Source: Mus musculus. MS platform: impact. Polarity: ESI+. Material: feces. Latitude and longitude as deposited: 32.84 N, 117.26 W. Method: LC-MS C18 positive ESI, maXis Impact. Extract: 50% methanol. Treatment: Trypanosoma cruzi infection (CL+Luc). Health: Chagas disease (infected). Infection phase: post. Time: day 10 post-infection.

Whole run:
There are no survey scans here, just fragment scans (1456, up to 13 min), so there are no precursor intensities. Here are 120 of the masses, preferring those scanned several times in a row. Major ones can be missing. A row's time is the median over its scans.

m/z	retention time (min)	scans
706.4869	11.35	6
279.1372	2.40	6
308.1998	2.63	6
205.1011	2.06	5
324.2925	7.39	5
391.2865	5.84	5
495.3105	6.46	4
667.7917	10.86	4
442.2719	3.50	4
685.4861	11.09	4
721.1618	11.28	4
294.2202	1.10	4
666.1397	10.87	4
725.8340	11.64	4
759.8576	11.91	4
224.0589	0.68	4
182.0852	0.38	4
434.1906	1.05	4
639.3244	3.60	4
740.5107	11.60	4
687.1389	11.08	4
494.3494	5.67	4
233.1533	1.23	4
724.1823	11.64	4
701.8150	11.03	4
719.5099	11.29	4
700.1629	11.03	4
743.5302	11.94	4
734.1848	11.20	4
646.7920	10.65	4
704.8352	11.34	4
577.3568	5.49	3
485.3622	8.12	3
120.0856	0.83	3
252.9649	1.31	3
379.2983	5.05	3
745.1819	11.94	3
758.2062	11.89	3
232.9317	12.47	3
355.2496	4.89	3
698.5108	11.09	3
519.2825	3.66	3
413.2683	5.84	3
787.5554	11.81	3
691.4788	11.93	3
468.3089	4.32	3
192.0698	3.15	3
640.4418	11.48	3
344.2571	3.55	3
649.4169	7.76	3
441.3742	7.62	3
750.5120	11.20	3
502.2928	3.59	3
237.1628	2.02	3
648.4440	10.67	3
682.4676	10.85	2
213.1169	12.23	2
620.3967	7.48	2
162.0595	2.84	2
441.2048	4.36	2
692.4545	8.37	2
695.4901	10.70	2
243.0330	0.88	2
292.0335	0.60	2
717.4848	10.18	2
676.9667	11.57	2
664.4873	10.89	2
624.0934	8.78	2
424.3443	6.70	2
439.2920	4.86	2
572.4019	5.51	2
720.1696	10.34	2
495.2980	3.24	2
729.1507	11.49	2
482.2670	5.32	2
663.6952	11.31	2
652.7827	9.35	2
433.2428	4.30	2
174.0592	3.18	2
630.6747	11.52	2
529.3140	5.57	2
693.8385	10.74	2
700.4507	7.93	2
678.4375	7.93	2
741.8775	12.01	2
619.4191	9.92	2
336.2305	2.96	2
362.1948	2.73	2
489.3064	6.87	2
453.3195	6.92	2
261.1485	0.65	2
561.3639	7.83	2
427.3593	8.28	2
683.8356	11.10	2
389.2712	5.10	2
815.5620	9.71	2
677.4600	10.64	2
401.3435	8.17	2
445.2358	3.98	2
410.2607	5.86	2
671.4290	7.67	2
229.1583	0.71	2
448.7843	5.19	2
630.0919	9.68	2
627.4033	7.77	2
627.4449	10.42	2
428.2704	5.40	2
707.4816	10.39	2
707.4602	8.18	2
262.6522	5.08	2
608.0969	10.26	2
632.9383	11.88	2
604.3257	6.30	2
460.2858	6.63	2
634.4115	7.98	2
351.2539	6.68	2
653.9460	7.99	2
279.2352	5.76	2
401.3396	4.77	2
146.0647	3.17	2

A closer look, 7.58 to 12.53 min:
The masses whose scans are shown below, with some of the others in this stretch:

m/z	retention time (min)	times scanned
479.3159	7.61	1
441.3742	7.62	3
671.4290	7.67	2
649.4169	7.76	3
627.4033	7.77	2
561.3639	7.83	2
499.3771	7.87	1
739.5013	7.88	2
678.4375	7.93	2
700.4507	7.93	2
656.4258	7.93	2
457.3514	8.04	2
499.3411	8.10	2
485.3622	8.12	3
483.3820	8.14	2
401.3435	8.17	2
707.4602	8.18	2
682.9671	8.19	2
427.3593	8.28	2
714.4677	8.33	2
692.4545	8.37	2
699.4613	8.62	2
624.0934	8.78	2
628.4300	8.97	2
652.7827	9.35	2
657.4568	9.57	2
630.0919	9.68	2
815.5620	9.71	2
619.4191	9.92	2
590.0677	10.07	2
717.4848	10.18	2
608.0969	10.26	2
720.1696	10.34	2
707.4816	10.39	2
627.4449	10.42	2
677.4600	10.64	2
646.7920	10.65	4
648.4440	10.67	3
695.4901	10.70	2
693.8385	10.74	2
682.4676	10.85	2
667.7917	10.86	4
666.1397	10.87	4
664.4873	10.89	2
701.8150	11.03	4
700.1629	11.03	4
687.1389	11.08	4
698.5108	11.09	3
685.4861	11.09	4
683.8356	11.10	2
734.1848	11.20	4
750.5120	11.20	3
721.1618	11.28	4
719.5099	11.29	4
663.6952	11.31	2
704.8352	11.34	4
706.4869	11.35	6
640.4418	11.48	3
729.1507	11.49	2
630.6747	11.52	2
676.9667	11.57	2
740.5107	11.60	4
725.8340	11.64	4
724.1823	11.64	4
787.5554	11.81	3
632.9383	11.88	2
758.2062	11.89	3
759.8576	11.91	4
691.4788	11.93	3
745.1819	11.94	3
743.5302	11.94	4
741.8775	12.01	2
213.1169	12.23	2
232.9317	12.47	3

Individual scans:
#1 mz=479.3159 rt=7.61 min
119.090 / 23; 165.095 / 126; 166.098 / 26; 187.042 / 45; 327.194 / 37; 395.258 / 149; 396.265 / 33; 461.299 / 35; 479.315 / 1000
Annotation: Best ion formula, uncertain: C29H44NaO4+. A better scan would help confirm this. (p = 0.69).
Candidates for C29H44O4 [M+Na]+, with the chance of each:
  Callystatin A, CCC(C=CC1CC=CC(=O)O1)=CC(C)CC=CC(C)=CC(C)C(=O)C(C)C(O)C(C)CC (0.26)
  COc1cc(C)c(OC)c(CC=C(C)CCC=C(C)CCCC(C)C(=O)CC2OC2(C)C)c1 (0.04)
  other (0.70)

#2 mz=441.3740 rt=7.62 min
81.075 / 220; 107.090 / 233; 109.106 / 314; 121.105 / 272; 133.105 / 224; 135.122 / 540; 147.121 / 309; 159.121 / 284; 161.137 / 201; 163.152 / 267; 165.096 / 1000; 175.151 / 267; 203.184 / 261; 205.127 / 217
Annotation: Best ion formula, uncertain: C30H49O2+. Much of the strong signal is not assigned to this ion.

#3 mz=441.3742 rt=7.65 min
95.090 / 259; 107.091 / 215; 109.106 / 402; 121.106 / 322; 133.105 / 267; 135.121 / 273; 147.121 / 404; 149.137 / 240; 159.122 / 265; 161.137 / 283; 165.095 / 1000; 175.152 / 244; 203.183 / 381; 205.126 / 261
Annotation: Best ion formula, uncertain: C30H49O2+. Much of the strong signal is not assigned to this ion.

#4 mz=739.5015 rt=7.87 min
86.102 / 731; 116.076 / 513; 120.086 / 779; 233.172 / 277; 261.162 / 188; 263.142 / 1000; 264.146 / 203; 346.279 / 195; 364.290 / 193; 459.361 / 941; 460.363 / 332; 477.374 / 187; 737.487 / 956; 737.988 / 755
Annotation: Best ion formula, uncertain: C42H67N4O7+. A better scan would help confirm this.

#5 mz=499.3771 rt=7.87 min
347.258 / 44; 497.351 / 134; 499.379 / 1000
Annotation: Best ion formula, uncertain: C30H52NaO4+. A better scan would help confirm this.

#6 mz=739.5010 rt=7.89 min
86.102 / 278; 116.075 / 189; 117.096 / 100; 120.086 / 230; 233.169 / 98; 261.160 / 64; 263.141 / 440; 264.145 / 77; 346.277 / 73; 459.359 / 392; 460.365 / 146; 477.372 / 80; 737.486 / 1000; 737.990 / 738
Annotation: Best ion formula, uncertain: C42H67N4O7+. A better scan would help confirm this.

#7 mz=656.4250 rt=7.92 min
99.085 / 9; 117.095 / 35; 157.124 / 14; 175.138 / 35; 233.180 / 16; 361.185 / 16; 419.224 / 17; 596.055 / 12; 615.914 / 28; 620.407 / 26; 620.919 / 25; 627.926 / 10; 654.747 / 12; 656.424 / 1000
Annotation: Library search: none. No confident formula. Neutral losses: 2 H2O to 620.407. By mass alone: 157.124 C9H17O2+.

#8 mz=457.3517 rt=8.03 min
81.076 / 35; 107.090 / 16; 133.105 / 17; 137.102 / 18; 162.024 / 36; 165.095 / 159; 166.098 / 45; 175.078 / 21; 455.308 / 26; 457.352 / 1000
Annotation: Best ion formula, uncertain: C26H49O6+. A better scan would help confirm this.

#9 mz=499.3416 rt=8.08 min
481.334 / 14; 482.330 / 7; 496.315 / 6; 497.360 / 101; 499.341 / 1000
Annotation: Best ion formula, uncertain: C29H48NaO5+. A better scan would help confirm this.

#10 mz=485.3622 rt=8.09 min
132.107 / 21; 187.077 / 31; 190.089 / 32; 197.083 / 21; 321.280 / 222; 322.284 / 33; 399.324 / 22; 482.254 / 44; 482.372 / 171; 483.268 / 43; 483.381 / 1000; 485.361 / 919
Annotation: Composition C29H50NaO4+; not identified further. Another ion of the same compound would help confirm this.

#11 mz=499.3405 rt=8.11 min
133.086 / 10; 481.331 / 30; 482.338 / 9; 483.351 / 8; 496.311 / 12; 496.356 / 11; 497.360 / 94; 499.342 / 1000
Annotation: Best ion formula, uncertain: C29H48NaO5+. A better scan would help confirm this.

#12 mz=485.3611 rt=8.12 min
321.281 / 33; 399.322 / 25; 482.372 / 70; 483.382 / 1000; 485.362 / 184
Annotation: Composition C29H50NaO4+; not identified further. Another ion of the same compound would help confirm this. Much of the strong signal is not assigned to this ion.

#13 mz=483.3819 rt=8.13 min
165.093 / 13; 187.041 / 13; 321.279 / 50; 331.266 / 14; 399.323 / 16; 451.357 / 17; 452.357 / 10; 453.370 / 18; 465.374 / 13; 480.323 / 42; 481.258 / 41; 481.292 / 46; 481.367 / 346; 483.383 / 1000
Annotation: Best ion formula, uncertain: C30H52NaO3+. A better scan would help confirm this.

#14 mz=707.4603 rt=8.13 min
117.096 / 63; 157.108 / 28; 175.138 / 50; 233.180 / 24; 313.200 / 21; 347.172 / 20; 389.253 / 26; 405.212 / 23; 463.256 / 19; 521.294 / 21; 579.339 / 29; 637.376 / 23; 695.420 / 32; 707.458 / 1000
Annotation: Best ion formula, uncertain: C34H68NaO13+. A better scan would help confirm this.

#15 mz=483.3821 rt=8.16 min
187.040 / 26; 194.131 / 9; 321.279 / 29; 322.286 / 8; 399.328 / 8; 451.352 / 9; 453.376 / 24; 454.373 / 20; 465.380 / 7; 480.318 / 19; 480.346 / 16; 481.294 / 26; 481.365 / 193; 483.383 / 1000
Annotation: Best ion formula, uncertain: C30H52NaO3+. A better scan would help confirm this.

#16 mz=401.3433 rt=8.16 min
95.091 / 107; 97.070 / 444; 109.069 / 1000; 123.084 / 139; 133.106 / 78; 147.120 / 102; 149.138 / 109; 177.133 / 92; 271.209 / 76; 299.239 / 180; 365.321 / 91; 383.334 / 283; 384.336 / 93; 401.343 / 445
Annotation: Likely formula C27H44O2 ([M+H]+, ion C27H45O2+). Much of the strong signal is not assigned to this ion.

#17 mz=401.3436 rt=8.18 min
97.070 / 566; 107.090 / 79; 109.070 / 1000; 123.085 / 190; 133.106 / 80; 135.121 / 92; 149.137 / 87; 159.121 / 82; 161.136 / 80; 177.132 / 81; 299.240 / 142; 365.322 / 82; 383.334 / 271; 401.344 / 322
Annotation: Likely formula C27H44O2 ([M+H]+, ion C27H45O2+). Much of the strong signal is not assigned to this ion.

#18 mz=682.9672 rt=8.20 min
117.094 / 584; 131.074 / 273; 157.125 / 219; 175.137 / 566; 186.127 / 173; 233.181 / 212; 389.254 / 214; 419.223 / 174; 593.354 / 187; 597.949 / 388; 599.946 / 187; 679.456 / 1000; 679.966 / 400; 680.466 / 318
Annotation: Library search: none. No confident formula. By mass alone: 157.125 C9H17O2+.

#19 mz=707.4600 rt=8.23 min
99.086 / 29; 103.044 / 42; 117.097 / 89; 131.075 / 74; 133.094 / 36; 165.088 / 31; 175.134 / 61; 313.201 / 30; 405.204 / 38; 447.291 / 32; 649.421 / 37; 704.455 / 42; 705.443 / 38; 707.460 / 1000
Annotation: Best ion formula, uncertain: C34H68NaO13+. A better scan would help confirm this.

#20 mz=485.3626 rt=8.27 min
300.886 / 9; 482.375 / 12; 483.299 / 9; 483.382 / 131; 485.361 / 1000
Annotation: Composition C29H50NaO4+; not identified further. Another ion of the same compound would help confirm this.

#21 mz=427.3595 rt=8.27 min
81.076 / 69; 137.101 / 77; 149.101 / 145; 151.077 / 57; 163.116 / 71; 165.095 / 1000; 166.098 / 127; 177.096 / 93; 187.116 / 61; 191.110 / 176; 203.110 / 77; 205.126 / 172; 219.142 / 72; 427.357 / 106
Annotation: Best ion formula, uncertain: C29H47O2+. A better scan would help confirm this. Much of the strong signal is not assigned to this ion.

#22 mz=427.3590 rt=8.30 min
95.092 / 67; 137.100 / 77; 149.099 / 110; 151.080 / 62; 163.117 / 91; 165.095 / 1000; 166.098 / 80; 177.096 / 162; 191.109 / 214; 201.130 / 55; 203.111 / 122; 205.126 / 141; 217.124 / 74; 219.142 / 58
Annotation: Composition C29H47O2+; not identified further. A better scan would help confirm this. Much of the strong signal is not assigned to this ion.

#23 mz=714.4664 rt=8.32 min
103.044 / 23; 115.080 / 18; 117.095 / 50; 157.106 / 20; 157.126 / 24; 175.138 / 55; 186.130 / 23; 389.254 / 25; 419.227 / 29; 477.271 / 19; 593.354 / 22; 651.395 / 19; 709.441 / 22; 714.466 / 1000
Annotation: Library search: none. No confident formula.

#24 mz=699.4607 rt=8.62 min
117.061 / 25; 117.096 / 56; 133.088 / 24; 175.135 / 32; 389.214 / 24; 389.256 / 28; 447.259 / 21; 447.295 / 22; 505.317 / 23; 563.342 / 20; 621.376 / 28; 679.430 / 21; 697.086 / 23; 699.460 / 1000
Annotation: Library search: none. No confident formula.

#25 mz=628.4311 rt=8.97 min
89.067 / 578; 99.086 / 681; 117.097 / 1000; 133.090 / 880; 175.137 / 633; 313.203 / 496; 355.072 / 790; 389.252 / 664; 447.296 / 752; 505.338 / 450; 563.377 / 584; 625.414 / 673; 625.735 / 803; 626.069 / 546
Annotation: Likely siloxane background ion. A better scan would help confirm this. (p = 0.93)

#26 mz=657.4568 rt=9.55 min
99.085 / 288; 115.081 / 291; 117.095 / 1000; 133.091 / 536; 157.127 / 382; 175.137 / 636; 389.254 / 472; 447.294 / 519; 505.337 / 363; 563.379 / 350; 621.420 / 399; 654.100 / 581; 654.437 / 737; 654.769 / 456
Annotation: Best ion formula, uncertain: C34H66NaO10+. The call may need more than this one scan. Much of the strong signal is not assigned to this ion.

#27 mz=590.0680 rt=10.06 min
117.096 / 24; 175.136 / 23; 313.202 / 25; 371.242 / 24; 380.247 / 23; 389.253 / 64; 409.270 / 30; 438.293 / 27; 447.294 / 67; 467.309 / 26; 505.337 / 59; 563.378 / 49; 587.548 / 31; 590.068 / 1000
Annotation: Likely inorganic or metal-containing ion. A better scan would help confirm this. (p = 0.78)

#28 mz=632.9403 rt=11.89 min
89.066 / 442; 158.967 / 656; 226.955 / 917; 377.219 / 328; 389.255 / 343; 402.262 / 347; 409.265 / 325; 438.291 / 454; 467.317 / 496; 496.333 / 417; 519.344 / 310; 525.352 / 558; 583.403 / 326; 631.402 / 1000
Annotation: Likely inorganic or metal-containing ion. A better scan would help confirm this. (p = 0.74)

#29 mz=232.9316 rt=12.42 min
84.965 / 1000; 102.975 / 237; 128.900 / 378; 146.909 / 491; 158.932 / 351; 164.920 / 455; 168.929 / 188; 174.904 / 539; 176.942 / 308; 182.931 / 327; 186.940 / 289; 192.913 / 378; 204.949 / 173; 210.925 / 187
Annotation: Likely inorganic or metal-containing ion. (p = 0.80)

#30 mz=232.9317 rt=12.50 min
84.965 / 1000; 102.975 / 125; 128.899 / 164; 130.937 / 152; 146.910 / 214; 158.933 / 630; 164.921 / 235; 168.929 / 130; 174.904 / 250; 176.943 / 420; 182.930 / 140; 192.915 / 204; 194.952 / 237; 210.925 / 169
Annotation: Likely inorganic or metal-containing ion. (p = 0.80)

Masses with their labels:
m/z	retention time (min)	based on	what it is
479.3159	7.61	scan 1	tentatively C29H44NaO4+
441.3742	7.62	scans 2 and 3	tentatively C30H49O2+ (the spectrum may be mixed)
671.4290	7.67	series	likely a PEG-type polymer or detergent, one of a series 44.026 Da apart in neutral mass
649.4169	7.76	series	likely a PEG-type polymer or detergent, one of a series 44.026 Da apart in neutral mass
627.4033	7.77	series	likely a PEG-type polymer or detergent, one of a series 44.026 Da apart in neutral mass
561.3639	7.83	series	likely a PEG-type polymer or detergent, one of a series 44.026 Da apart in neutral mass
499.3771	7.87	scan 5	tentatively C30H52NaO4+
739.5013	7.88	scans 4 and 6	tentatively C42H67N4O7+
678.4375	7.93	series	likely a PEG-type polymer or detergent, one of a series 44.026 Da apart in neutral mass
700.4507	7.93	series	likely a PEG-type polymer or detergent, one of a series 44.026 Da apart in neutral mass
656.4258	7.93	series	likely a PEG-type polymer or detergent, one of a series 44.026 Da apart in neutral mass
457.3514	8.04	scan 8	tentatively C26H49O6+
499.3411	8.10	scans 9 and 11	tentatively C29H48NaO5+
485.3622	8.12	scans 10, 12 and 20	probably C29H50NaO4+
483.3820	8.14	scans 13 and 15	tentatively C30H52NaO3+
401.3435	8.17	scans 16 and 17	probably C27H44O2 [M+H]+ (the spectrum may be mixed)
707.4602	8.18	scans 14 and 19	tentatively C34H68NaO13+
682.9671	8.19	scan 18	unknown
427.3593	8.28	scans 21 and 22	tentatively C29H47O2+ (the spectrum may be mixed)
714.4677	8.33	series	likely a PEG-type polymer or detergent, one of a series 44.026 Da apart in neutral mass
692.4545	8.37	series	likely a PEG-type polymer or detergent, one of a series 44.026 Da apart in neutral mass
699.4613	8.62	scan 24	unknown
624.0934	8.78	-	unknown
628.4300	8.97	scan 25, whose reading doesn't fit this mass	unknown
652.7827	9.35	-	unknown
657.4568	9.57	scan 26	tentatively C34H66NaO10+ (the spectrum may be mixed), in a PEG-type series, so probably a contaminant
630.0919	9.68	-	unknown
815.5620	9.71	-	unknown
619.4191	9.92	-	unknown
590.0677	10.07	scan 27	probably an inorganic or metal-containing ion
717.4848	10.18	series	likely a PEG-type polymer or detergent, one of a series 44.026 Da apart in neutral mass
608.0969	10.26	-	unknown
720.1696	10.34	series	likely a PEG-type polymer or detergent, one of a series 44.026 Da apart in neutral mass
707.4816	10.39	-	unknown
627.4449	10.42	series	likely a PEG-type polymer or detergent, one of a series 44.026 Da apart in neutral mass
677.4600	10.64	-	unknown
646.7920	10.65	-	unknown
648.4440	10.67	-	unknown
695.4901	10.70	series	likely a PEG-type polymer or detergent, one of a series 44.026 Da apart in neutral mass
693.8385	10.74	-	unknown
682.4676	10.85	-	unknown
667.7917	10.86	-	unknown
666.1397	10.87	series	likely a PEG-type polymer or detergent, one of a series 44.026 Da apart in neutral mass
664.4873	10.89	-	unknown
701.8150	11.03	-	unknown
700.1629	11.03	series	likely a PEG-type polymer or detergent, one of a series 44.026 Da apart in neutral mass
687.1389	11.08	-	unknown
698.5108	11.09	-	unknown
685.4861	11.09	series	likely a PEG-type polymer or detergent, one of a series 44.026 Da apart in neutral mass
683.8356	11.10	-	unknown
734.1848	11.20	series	likely a PEG-type polymer or detergent, one of a series 44.026 Da apart in neutral mass
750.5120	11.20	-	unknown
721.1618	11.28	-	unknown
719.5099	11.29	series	likely a PEG-type polymer or detergent, one of a series 44.026 Da apart in neutral mass
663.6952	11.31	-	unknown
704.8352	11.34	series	likely a PEG-type polymer or detergent, one of a series 44.026 Da apart in neutral mass
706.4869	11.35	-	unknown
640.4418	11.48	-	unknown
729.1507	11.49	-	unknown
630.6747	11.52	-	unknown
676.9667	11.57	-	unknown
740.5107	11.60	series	likely a PEG-type polymer or detergent, one of a series 44.026 Da apart in neutral mass
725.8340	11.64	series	likely a PEG-type polymer or detergent, one of a series 44.026 Da apart in neutral mass
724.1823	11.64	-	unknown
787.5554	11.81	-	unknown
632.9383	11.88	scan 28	probably an inorganic or metal-containing ion
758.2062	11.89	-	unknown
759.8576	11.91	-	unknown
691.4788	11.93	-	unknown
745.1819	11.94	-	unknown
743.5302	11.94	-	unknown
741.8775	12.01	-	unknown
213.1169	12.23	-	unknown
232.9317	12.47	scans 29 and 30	probably an inorganic or metal-containing ion